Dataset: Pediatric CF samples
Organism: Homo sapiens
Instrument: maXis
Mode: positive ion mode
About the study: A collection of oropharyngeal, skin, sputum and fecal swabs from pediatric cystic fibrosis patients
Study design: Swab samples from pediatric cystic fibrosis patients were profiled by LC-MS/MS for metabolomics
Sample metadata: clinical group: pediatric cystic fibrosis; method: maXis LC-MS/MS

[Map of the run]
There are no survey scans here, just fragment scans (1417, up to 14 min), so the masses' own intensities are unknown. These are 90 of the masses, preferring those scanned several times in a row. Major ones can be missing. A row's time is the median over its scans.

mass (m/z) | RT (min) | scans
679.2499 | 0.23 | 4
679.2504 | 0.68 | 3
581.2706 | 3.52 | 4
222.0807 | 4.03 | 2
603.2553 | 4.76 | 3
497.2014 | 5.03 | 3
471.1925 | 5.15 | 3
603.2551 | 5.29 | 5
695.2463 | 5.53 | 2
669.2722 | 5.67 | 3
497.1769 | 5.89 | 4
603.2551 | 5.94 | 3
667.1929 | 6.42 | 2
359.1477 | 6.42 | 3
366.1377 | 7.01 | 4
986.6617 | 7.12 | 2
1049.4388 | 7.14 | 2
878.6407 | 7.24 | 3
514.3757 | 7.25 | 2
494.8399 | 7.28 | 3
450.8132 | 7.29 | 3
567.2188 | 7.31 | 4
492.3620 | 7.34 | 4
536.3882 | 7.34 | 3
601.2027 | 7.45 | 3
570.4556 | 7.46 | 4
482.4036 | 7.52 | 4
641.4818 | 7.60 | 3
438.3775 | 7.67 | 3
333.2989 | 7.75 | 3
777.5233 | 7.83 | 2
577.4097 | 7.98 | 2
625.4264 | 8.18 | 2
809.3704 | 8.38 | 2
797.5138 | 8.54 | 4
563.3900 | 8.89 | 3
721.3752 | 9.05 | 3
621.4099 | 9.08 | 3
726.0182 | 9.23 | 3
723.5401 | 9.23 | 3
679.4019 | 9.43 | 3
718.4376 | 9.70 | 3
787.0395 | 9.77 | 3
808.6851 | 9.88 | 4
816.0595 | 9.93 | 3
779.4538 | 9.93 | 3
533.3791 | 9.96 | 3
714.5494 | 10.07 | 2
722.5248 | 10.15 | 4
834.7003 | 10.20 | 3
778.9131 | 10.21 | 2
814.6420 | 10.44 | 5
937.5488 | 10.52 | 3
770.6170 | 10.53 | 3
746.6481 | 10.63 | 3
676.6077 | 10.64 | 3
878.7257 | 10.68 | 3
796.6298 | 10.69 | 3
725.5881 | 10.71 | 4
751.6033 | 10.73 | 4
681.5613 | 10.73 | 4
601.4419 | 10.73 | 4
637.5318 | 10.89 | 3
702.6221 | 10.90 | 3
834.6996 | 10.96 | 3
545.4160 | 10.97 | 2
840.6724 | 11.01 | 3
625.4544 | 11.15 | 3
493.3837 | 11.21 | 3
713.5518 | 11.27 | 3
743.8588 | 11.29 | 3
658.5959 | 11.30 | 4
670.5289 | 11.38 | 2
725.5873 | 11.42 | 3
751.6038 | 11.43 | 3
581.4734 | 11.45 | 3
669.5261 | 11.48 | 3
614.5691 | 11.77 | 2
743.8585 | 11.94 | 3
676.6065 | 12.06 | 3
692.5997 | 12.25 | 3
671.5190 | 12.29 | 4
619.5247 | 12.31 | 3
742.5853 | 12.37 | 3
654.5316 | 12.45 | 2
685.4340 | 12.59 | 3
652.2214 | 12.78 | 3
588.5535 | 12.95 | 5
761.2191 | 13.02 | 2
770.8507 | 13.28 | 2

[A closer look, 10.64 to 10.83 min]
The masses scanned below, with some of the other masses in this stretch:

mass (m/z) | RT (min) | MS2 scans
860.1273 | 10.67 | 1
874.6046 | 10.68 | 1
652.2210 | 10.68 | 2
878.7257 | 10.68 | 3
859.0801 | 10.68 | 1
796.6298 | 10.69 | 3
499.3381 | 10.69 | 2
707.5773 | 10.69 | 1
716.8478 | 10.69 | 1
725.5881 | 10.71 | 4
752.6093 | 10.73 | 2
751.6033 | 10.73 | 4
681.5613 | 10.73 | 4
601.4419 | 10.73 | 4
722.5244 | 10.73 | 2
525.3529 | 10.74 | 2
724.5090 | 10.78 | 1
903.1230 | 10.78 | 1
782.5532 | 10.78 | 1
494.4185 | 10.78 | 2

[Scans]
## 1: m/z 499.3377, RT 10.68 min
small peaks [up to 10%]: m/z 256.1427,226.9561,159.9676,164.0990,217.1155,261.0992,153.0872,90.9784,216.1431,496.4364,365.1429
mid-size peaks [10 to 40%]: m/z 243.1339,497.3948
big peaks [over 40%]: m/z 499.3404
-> Best ion formula, uncertain: C29H48NaO5+. This ion alone may not settle the call.

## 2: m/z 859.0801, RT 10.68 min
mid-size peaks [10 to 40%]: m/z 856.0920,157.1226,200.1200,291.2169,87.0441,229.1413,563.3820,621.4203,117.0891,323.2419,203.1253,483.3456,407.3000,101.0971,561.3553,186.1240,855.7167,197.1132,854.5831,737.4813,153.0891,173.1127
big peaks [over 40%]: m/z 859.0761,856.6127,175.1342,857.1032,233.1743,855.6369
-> Best ion formula, uncertain: C24H35N6NaO19P3S+. This ion alone may not settle the call.

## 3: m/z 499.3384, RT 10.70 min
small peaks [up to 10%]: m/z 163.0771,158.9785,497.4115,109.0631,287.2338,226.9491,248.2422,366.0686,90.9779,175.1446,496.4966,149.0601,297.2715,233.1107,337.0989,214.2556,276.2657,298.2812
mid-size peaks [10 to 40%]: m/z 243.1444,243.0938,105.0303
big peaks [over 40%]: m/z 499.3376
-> Best ion formula, uncertain: C29H48NaO5+. This ion alone may not settle the call.

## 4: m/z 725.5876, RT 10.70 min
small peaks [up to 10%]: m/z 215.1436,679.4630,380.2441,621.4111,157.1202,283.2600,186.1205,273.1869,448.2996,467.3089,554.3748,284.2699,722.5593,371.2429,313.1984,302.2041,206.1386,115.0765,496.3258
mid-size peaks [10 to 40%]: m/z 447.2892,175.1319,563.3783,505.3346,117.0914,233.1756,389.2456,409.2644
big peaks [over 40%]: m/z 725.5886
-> Best ion formula, uncertain: C41H82NaO8+. This ion alone may not settle the call.

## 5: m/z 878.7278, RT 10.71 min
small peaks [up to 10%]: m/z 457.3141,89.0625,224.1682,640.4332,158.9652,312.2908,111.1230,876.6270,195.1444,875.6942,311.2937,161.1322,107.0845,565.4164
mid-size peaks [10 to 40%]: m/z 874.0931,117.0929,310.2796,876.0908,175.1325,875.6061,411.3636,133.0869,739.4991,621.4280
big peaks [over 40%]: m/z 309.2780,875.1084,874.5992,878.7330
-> By mass alone: 161.1322 C12H17+, 107.0845 C8H11+. Formula: undetermined. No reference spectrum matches.

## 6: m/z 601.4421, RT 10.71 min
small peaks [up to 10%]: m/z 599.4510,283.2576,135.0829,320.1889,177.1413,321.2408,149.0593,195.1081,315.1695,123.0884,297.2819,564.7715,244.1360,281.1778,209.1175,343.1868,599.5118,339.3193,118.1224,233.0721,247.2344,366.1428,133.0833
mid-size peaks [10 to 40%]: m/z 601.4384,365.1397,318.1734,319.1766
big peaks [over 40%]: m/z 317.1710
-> Best ion formula, uncertain: C37H61O6+. A better scan would help confirm this. Much of the strong signal is not assigned to this ion.

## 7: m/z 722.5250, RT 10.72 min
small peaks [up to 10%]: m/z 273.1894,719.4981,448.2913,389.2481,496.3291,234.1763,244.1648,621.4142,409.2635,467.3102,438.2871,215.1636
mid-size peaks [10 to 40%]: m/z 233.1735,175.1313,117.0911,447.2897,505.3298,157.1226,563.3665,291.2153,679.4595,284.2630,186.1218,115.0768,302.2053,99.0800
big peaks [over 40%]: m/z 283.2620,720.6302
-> By mass alone: 157.1226 C9H17O2+, 117.0911 C6H13O2+. Formula: undetermined. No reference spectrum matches.

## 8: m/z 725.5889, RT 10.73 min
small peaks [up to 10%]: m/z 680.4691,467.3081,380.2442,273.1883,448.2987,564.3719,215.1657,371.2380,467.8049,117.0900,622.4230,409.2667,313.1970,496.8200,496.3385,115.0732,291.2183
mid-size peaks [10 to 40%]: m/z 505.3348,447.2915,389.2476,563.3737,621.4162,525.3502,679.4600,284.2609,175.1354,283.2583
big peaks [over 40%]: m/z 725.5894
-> Best ion formula, uncertain: C41H82NaO8+. This ion alone may not settle the call.

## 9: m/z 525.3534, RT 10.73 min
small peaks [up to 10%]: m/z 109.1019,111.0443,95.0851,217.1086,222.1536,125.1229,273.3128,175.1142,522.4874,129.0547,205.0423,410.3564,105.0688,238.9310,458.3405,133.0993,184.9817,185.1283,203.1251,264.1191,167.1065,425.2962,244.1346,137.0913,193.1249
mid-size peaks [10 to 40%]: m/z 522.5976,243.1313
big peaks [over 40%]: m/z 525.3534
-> Best ion formula, uncertain: C31H50NaO5+. A better scan would help confirm this.

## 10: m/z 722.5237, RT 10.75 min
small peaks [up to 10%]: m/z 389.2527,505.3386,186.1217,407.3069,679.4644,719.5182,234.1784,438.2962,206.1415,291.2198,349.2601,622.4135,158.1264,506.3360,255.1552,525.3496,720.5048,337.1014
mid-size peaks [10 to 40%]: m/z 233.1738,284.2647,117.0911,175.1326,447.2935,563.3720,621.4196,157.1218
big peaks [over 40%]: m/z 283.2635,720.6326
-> By mass alone: 157.1218 C9H17O2+, 117.0911 C6H13O2+. Formula: undetermined. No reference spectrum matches.

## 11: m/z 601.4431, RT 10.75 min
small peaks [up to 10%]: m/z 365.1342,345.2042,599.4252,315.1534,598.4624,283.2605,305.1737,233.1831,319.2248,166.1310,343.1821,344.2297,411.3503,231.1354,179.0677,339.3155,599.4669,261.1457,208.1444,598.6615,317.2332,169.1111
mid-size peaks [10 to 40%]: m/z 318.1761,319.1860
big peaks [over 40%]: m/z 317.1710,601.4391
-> Best ion formula, uncertain: C37H61O6+. A better scan would help confirm this. Much of the strong signal is not assigned to this ion.

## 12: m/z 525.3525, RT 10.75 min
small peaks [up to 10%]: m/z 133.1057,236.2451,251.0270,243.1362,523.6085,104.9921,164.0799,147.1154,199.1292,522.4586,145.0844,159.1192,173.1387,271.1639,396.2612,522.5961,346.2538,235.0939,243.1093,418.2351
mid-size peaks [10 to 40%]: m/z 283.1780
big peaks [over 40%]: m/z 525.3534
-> Best ion formula, uncertain: C31H50NaO5+. A better scan would help confirm this.

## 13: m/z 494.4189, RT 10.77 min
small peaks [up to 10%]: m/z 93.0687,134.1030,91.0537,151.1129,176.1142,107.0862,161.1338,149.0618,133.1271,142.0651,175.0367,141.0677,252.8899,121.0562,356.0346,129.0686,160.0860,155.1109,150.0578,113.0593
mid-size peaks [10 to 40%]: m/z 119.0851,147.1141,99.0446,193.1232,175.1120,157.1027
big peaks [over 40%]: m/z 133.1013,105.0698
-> Best ion formula, uncertain: C30H56NO4+. This ion alone may not settle the call.
Peaks: 175.1120 C12H15O+; 133.1013 C10H13+; 119.0851 C9H11+; 107.0862 C8H11+; 105.0698 C8H9+; 99.0446 C5H7O2+; 93.0687 C7H9+; 91.0537 C7H7+

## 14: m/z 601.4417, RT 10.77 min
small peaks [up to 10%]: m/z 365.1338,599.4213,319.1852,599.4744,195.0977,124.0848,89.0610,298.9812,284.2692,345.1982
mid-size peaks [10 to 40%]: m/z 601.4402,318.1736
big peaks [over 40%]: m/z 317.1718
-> Best ion formula, uncertain: C37H61O6+. A better scan would help confirm this.

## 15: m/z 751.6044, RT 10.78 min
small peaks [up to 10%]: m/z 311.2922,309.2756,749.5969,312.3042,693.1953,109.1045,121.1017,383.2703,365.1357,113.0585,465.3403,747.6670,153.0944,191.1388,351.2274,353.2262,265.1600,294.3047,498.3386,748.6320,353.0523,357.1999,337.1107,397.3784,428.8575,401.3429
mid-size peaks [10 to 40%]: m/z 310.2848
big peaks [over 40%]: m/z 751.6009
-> By mass alone: 121.1017 C9H13+. Formula: undetermined. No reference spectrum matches.

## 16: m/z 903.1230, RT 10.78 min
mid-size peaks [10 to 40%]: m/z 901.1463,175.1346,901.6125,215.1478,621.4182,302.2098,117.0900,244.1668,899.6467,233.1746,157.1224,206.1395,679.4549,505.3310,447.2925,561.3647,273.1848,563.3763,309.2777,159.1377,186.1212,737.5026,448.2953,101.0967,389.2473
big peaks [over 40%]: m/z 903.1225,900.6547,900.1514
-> By mass alone: 159.1377 C9H19O2+, 157.1224 C9H17O2+. Formula: undetermined. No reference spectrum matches.

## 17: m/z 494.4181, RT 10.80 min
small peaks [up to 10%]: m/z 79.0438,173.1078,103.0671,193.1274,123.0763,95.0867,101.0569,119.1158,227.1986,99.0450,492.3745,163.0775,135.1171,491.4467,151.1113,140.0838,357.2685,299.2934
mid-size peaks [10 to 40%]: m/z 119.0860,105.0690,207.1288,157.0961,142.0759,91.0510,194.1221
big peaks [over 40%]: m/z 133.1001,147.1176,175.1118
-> Best ion formula, uncertain: C30H56NO4+. A better scan would help confirm this.
Possible structures for C30H52O4 [M+NH4]+ (probability): MOGROL, CC(CCC(O)C(C)(C)O)C1CCC2(C)C3CC=C4C(CCC(O)C4(C)C)C3(C)C(O)CC12C 0.12; not listed 0.88
Peaks: 299.2934 C19H39O2+; 175.1118 C12H15O+; 151.1113 C10H15O+; 135.1171 C10H15+; 133.1001 C10H13+; 119.0860 C9H11+; 105.0690 C8H9+

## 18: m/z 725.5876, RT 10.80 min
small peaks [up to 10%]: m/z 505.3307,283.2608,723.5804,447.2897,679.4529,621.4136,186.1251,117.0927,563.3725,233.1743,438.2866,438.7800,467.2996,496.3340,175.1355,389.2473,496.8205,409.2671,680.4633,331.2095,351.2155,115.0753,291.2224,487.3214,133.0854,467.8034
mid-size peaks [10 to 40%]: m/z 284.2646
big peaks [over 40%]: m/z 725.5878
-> Best ion formula, uncertain: C41H82NaO8+. This ion alone may not settle the call.

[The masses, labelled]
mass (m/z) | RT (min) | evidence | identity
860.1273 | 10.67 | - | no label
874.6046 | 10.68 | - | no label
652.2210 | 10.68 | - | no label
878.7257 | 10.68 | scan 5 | no label
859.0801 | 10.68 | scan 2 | tentatively C24H35N6NaO19P3S+
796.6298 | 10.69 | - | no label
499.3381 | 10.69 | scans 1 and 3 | tentatively C29H48NaO5+
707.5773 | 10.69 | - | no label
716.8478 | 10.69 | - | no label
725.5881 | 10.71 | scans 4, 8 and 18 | tentatively C41H82NaO8+
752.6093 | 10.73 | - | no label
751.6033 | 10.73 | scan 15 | no label
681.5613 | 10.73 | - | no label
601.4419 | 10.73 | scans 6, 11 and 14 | tentatively C37H61O6+ (the spectrum may be mixed)
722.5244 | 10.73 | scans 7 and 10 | no label
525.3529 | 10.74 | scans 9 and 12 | tentatively C31H50NaO5+
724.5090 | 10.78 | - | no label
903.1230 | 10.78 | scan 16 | no label
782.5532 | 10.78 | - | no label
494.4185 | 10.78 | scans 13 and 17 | tentatively C30H56NO4+